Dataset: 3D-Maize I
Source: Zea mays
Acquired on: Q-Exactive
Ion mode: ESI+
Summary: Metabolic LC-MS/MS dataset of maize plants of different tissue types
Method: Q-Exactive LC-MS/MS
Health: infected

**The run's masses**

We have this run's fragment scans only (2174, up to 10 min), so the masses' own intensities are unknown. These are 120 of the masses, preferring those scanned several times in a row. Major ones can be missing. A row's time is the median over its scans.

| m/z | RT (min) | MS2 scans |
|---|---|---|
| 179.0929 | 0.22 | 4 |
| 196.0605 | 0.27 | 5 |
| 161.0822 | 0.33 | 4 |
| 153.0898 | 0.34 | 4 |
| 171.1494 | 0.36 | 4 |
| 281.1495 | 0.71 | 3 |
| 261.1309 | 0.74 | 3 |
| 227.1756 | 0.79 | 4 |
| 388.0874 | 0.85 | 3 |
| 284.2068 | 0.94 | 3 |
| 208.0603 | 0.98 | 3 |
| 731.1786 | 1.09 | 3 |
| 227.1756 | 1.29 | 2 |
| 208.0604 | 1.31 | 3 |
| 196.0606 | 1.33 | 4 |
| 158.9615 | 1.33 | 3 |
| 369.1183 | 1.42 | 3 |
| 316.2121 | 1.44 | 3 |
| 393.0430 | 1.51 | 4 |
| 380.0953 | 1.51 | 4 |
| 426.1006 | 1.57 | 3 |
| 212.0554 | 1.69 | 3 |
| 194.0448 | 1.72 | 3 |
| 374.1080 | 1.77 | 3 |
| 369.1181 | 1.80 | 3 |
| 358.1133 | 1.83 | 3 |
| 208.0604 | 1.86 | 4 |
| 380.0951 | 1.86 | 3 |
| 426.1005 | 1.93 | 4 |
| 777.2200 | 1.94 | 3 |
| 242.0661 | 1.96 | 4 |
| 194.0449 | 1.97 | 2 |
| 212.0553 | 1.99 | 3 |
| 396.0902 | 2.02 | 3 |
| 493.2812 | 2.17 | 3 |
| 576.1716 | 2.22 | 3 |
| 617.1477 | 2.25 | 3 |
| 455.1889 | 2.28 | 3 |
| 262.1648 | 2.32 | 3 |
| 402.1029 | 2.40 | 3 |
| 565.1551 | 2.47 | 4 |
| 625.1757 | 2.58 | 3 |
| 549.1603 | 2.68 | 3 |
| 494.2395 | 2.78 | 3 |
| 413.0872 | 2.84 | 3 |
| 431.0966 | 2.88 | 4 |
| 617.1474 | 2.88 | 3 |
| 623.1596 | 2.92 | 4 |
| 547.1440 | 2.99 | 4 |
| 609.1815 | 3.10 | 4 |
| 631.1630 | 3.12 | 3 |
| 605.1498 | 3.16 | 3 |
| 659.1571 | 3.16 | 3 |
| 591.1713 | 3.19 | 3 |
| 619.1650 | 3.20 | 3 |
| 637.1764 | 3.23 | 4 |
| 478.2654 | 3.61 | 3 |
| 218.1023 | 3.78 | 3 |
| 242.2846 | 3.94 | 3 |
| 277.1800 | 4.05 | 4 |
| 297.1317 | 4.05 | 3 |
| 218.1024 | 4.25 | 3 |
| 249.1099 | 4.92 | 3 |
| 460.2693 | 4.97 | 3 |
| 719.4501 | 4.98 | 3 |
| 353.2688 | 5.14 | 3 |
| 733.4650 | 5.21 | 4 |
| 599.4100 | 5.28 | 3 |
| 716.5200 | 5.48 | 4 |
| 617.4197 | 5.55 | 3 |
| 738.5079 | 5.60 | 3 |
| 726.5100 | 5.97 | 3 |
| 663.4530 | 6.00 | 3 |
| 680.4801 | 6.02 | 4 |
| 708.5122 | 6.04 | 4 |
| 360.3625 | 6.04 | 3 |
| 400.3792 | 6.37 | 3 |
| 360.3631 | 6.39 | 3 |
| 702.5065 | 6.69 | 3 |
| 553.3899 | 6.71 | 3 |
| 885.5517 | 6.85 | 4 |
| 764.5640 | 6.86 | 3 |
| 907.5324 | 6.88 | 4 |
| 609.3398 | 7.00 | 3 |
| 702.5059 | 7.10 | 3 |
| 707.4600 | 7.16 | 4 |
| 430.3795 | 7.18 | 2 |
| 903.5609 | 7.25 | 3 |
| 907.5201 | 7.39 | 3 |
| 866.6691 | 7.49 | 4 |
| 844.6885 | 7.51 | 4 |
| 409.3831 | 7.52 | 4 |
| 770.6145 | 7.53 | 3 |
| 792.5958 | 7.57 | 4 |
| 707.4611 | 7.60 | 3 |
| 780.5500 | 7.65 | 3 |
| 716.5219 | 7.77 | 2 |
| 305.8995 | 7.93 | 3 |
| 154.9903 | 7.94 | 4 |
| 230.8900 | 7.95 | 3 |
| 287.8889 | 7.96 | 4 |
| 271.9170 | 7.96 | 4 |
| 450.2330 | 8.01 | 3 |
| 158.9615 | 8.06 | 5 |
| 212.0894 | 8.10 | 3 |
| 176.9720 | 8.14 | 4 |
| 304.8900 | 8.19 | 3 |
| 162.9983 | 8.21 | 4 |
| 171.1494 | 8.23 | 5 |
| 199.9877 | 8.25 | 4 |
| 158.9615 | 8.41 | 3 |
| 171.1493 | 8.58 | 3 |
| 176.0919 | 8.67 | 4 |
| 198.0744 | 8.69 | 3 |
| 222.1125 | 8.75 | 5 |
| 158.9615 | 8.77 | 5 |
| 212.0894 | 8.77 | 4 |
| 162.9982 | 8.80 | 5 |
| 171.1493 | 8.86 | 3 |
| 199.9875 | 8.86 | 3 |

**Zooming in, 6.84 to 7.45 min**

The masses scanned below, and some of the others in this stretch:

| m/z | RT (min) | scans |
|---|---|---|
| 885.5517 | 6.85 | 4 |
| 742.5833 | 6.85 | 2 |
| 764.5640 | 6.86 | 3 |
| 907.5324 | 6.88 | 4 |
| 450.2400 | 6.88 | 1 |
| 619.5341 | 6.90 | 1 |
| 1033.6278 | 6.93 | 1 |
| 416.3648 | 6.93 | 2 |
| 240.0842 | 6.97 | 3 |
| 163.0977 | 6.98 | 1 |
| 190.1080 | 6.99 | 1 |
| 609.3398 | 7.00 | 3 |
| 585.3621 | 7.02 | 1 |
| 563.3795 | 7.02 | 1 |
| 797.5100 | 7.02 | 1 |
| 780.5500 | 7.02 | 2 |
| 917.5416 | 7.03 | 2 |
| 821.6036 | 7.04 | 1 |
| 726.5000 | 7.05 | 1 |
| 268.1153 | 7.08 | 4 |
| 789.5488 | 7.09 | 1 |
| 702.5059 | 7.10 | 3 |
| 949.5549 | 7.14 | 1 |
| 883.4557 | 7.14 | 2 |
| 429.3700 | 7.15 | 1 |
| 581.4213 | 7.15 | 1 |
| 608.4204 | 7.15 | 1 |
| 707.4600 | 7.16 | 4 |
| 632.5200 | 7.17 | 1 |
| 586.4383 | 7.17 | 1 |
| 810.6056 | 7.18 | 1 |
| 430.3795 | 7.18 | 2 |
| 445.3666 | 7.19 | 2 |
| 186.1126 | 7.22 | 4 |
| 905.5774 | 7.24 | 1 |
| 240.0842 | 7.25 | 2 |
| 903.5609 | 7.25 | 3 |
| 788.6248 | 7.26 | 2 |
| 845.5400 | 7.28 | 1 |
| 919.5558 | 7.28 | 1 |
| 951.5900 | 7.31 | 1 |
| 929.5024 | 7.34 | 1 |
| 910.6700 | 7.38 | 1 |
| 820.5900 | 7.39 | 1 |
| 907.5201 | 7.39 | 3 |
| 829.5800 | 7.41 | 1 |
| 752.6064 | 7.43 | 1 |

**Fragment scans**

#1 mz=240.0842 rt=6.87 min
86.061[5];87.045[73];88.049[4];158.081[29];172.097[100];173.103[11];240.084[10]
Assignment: Ion C9H15NNaO5+, likely [M+Na]+ of C9H15NO5; structure open. Class: Carboxylic acids and derivatives. This ion alone may not settle the call.
Peak formulas, by exact mass:
m/z 87.045 C4H7O2+
m/z 158.081 C7H12NO3+ (loss of C2H3NaO2)
m/z 172.097 C8H14NO3+ (loss of CHNaO2)
m/z 240.084 C9H15NNaO5+ (precursor)

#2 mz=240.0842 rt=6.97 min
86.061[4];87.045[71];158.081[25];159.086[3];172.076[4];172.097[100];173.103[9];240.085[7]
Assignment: Ion C9H15NNaO5+, likely [M+Na]+ of C9H15NO5; structure open. Class: Carboxylic acids and derivatives. This ion alone may not settle the call.
Peak formulas, by exact mass:
m/z 87.045 C4H7O2+
m/z 158.081 C7H12NO3+ (loss of C2H3NaO2)
m/z 172.097 C8H14NO3+ (loss of CHNaO2)
m/z 240.085 C9H15NNaO5+ (precursor)

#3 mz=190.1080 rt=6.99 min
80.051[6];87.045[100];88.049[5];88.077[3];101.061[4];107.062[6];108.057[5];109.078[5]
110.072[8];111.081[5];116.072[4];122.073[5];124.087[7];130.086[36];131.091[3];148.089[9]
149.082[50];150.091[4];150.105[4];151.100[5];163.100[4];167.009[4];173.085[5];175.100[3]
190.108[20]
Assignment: Composition C8H16NO4+; not identified further.
Peak formulas, by exact mass:
m/z 87.045 C4H7O2+
m/z 111.081 C7H11O+ (loss of CH5NO3)
m/z 130.086 C6H12NO2+ (loss of C2H4O2)
m/z 149.082 C6H13O4+ (loss of C2H3N)
m/z 190.108 C8H16NO4+ (precursor)

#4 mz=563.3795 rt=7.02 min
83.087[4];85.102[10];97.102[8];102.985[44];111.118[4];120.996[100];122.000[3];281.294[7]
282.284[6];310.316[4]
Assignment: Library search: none. Formula: undetermined. Low-mass fragments fit 97.102 C7H13+, 85.102 C6H13+.

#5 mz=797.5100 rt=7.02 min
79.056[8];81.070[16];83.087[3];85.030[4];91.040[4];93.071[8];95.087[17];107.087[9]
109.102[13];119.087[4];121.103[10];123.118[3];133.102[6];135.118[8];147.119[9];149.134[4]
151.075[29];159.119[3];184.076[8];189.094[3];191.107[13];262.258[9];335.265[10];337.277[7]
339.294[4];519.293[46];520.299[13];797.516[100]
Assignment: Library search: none. Formula: undetermined. Low-mass fragments fit 133.102 C10H13+, 123.118 C9H15+, 109.102 C8H13+, 81.070 C6H9+.

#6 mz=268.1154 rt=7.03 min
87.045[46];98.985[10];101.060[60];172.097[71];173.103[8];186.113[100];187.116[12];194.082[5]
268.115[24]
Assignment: Ion C11H19NNaO5+, likely [M+Na]+ of C11H19NO5; structure open. Class: Carboxylic acids and derivatives. This ion alone may not settle the call.
Peak formulas, by exact mass:
m/z 87.045 C4H7O2+
m/z 101.060 C5H9O2+
m/z 172.097 C8H14NO3+ (loss of C3H5NaO2)
m/z 186.113 C9H16NO3+ (loss of C2H3NaO2)
m/z 194.082 C10H12NO3+
m/z 268.115 C11H19NNaO5+ (precursor)

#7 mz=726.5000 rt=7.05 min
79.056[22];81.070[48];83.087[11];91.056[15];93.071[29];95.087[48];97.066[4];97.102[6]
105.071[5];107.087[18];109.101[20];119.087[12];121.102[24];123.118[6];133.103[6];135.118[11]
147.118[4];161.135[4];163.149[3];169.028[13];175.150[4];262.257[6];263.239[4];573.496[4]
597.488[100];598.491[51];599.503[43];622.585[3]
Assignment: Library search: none. Formula: undetermined. Low-mass fragments fit 121.102 C9H13+, 109.101 C8H13+, 93.071 C7H9+, 81.070 C6H9+.

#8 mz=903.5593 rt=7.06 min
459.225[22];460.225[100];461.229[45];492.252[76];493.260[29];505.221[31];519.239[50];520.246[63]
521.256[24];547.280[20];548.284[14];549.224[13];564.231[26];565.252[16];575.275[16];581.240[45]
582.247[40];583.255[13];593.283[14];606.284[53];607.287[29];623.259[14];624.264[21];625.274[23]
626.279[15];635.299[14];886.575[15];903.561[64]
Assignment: Ion C55H75N4O7+, likely [M+H]+ of C55H74N4O7; structure open. A better scan would help confirm this.
Peak formulas, by exact mass:
m/z 459.225 C23H31N4O6+
m/z 460.225 C27H30N3O4+
m/z 520.246 C29H34N3O6+
m/z 547.280 C32H39N2O6+
m/z 575.275 C33H39N2O7+
m/z 581.240 C33H33N4O6+
m/z 582.247 C33H34N4O6+•
m/z 583.255 C33H35N4O6+
m/z 606.284 C36H38N4O5+•
m/z 635.299 C40H43O7+
m/z 903.561 C55H75N4O7+ (precursor)
Chance of each structure for C55H74N4O7 [M+H]+:
C=Cc1c(C)c2cc3nc(c4c5nc(cc6[nH]c(cc1[nH]2)c(C)c6CC)C(C)=C5C(=O)OC4(O)C(=O)OC)C(CCC(=O)OCC=C(C)CCCC(C)CCCC(C)CCCC(C)C)C3C (0.13)
not listed (0.87)

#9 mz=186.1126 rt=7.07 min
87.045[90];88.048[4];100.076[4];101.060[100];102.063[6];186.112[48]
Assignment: Composition C9H16NO3+; not identified further.
Peak formulas, by exact mass:
m/z 87.045 C4H7O2+ (loss of C5H9NO)
m/z 100.076 C5H10NO+ (loss of C4H6O2)
m/z 101.060 C5H9O2+ (loss of C4H7NO)
m/z 186.112 C9H16NO3+ (precursor)

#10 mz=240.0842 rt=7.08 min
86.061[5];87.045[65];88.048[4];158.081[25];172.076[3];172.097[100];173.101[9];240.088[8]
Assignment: Ion C9H15NNaO5+, likely [M+Na]+ of C9H15NO5; structure open. Class: Carboxylic acids and derivatives. This ion alone may not settle the call.
Peak formulas, by exact mass:
m/z 87.045 C4H7O2+
m/z 158.081 C7H12NO3+ (loss of C2H3NaO2)
m/z 172.097 C8H14NO3+ (loss of CHNaO2)

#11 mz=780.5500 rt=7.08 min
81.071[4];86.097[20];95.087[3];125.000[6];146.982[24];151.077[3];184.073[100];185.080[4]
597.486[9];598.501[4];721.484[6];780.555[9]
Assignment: Probably PC 36:5, C44H78NO8P, as [M+H]+.
Peak formulas, by exact mass:
m/z 86.097 C5H12N+
m/z 125.000 C2H6O4P+
m/z 184.073 C5H15NO4P+
m/z 597.486 C32H70O7P+
m/z 721.484 C41H70O8P+ (loss of C3H9N)
m/z 780.555 C44H79NO8P+ (precursor)

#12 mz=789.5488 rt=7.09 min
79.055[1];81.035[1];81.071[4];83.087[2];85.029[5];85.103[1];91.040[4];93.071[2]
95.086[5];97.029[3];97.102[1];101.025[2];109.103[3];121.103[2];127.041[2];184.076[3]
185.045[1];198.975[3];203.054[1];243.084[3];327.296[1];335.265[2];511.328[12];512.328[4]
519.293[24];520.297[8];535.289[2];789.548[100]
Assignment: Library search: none. Formula: undetermined. Low-mass fragments fit 97.029 C5H5O2+, 95.086 C7H11+, 91.040 C3H7O3+, 85.029 C4H5O2+, 81.071 C6H9+.

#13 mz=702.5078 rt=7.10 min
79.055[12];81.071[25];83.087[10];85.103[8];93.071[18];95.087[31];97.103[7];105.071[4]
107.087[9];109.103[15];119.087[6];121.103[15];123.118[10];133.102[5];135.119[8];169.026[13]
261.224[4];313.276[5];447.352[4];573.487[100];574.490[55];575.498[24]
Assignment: [M+NH4]+ of C38H69O8P; a weak lead is CCC=CCC=CCC=CCCCCCCCC(=O)OC(COC(=O)CCCCCCCCCCCCCCC)COP(=O)(O)OC or something close to it. Class: Glycerophospholipids. A better scan would help confirm this.
Peak formulas, by exact mass:
m/z 79.055 C6H7+
m/z 105.071 C8H9+
m/z 133.102 C10H13+
m/z 169.026 C4H10O5P+
m/z 573.487 C37H65O4+

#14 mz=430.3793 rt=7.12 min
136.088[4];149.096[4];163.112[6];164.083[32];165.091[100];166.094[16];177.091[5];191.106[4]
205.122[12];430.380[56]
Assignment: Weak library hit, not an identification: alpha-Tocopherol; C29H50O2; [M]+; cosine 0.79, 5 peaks. Formula: undetermined.

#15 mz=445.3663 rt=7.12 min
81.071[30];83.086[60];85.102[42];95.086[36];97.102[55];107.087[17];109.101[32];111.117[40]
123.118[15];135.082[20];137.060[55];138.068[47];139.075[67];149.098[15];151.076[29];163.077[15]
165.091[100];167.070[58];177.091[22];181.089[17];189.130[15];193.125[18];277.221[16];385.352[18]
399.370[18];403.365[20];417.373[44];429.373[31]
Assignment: Best ion formula, uncertain: C29H49O3+. A better scan would help confirm this.
Peak formulas, by exact mass:
m/z 81.071 C6H9+
m/z 83.086 C6H11+
m/z 85.102 C6H13+
m/z 95.086 C7H11+
m/z 97.102 C7H13+
m/z 109.101 C8H13+
m/z 111.117 C8H15+
m/z 137.060 C8H9O2+
m/z 138.068 C8H10O2+•
m/z 139.075 C8H11O2+
m/z 151.076 C9H11O2+
m/z 165.091 C10H13O2+
m/z 167.070 C9H11O3+
m/z 177.091 C11H13O2+
m/z 417.373 C28H49O2+ (loss of CO)

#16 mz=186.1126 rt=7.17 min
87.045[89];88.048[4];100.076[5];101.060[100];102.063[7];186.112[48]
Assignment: Composition C9H16NO3+; not identified further.
Peak formulas, by exact mass:
m/z 87.045 C4H7O2+ (loss of C5H9NO)
m/z 100.076 C5H10NO+ (loss of C4H6O2)
m/z 101.060 C5H9O2+ (loss of C4H7NO)
m/z 186.112 C9H16NO3+ (precursor)

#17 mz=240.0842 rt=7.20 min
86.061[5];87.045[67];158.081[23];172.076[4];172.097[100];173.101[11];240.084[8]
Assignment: Ion C9H15NNaO5+, likely [M+Na]+ of C9H15NO5; structure open. Class: Carboxylic acids and derivatives. This ion alone may not settle the call.
Peak formulas, by exact mass:
m/z 86.061 C4H8NO+
m/z 87.045 C4H7O2+
m/z 158.081 C7H12NO3+ (loss of C2H3NaO2)
m/z 172.097 C8H14NO3+ (loss of CHNaO2)
m/z 240.084 C9H15NNaO5+ (precursor)

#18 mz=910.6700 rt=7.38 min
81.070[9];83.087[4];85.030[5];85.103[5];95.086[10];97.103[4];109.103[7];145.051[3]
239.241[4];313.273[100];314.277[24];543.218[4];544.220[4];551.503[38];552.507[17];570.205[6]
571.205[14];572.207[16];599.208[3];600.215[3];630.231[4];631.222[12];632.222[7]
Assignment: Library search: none. Formula: undetermined. Low-mass fragments fit 95.086 C7H11+, 81.070 C6H9+.

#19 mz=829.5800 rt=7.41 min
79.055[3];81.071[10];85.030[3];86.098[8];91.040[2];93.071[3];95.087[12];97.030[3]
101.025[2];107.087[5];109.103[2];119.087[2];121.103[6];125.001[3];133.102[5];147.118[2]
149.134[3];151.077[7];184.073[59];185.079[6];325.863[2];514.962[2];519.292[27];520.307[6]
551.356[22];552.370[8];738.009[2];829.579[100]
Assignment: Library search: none. Formula: undetermined. Low-mass fragments fit 133.102 C10H13+, 81.071 C6H9+.

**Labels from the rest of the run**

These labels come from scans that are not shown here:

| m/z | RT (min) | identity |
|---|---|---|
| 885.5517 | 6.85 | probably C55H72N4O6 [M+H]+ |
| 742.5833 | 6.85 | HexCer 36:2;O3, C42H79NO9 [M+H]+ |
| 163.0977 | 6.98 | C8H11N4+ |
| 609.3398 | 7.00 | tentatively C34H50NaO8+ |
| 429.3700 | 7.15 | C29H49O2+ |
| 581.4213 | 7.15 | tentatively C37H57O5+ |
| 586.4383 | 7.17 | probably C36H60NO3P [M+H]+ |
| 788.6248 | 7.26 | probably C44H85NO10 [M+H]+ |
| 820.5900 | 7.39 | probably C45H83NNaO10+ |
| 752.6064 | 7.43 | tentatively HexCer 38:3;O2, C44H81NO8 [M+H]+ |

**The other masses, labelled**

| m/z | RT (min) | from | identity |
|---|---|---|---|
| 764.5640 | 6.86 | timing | probably [M+Na]+ of the molecule that gives 742.5833 (HexCer 36:2;O3) |
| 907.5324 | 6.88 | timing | probably [M+Na]+ of the molecule that gives 885.5517 (C55H72N4O6) |
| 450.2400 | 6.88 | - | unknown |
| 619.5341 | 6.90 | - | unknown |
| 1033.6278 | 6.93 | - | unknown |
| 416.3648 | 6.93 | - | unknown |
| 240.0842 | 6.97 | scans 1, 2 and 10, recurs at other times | probably C9H15NO5 [M+Na]+ (perhaps background, or a peak's tail) |
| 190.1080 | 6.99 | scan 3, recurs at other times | C8H16NO4+ (perhaps background, or a peak's tail) |
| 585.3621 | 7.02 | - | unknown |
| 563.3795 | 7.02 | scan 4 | unknown |
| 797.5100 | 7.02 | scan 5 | unknown |
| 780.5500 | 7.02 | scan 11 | likely PC 36:5, C44H78NO8P [M+H]+ |
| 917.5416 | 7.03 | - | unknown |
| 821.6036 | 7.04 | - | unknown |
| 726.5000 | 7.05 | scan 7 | unknown |
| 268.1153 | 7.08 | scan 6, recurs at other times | probably C11H19NO5 [M+Na]+ (perhaps background, or a peak's tail) |
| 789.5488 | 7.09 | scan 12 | unknown |
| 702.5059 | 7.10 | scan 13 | tentatively CCC=CCC=CCC=CCCCCCCCC(=O)OC(COC(=O)CCCCCCCCCCCCCCC)COP(=O)(O)OC or an isomer, C38H69O8P [M+NH4]+ |
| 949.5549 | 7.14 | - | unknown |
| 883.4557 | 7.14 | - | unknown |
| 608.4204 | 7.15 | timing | probably [M+Na]+ of the molecule that gives 586.4383 (C36H60NO3P) |
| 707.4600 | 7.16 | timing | probably [M+Na]+ of the molecule that gives 702.5059 (C38H69O8P) |
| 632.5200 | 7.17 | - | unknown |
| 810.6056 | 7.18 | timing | probably [M+Na]+ of the molecule that gives 788.6248 (C44H85NO10) |
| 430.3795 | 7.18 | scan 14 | unknown |
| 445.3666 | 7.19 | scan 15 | tentatively C29H49O3+ |
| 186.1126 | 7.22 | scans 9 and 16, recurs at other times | C9H16NO3+ (perhaps background, or a peak's tail) |
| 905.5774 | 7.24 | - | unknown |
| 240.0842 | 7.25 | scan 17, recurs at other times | probably C9H15NO5 [M+Na]+ (perhaps background, or a peak's tail) |
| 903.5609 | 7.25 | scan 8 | probably C55H74N4O7 [M+H]+ |
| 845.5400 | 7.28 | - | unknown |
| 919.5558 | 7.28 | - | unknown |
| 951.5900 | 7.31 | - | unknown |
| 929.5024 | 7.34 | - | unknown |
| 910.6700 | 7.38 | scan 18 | unknown |
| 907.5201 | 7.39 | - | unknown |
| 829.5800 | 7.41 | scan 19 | unknown |

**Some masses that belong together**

- At 6.85 min, 2 masses probably come from one molecule, C55H72N4O6: 885.5517 [M+H]+ and 907.5324 [M+Na]+.
- At 6.85 min, 2 masses probably come from one molecule, HexCer 36:2;O3 (C42H79NO9): 742.5833 [M+H]+ and 764.5640 [M+Na]+.
- At 7.10 min, 2 masses probably come from one molecule, tentatively CCC=CCC=CCC=CCCCCCCCC(=O)OC(COC(=O)CCCCCCCCCCCCCCC)COP(=O)(O)OC or an isomer (C38H69O8P): 702.5059 [M+NH4]+ and 707.4600 [M+Na]+.
- At 7.17 min, 2 masses probably come from one molecule, C36H60NO3P: 586.4383 [M+H]+ and 608.4204 [M+Na]+.
- At 7.26 min, 2 masses probably come from one molecule, C44H85NO10: 788.6248 [M+H]+ and 810.6056 [M+Na]+.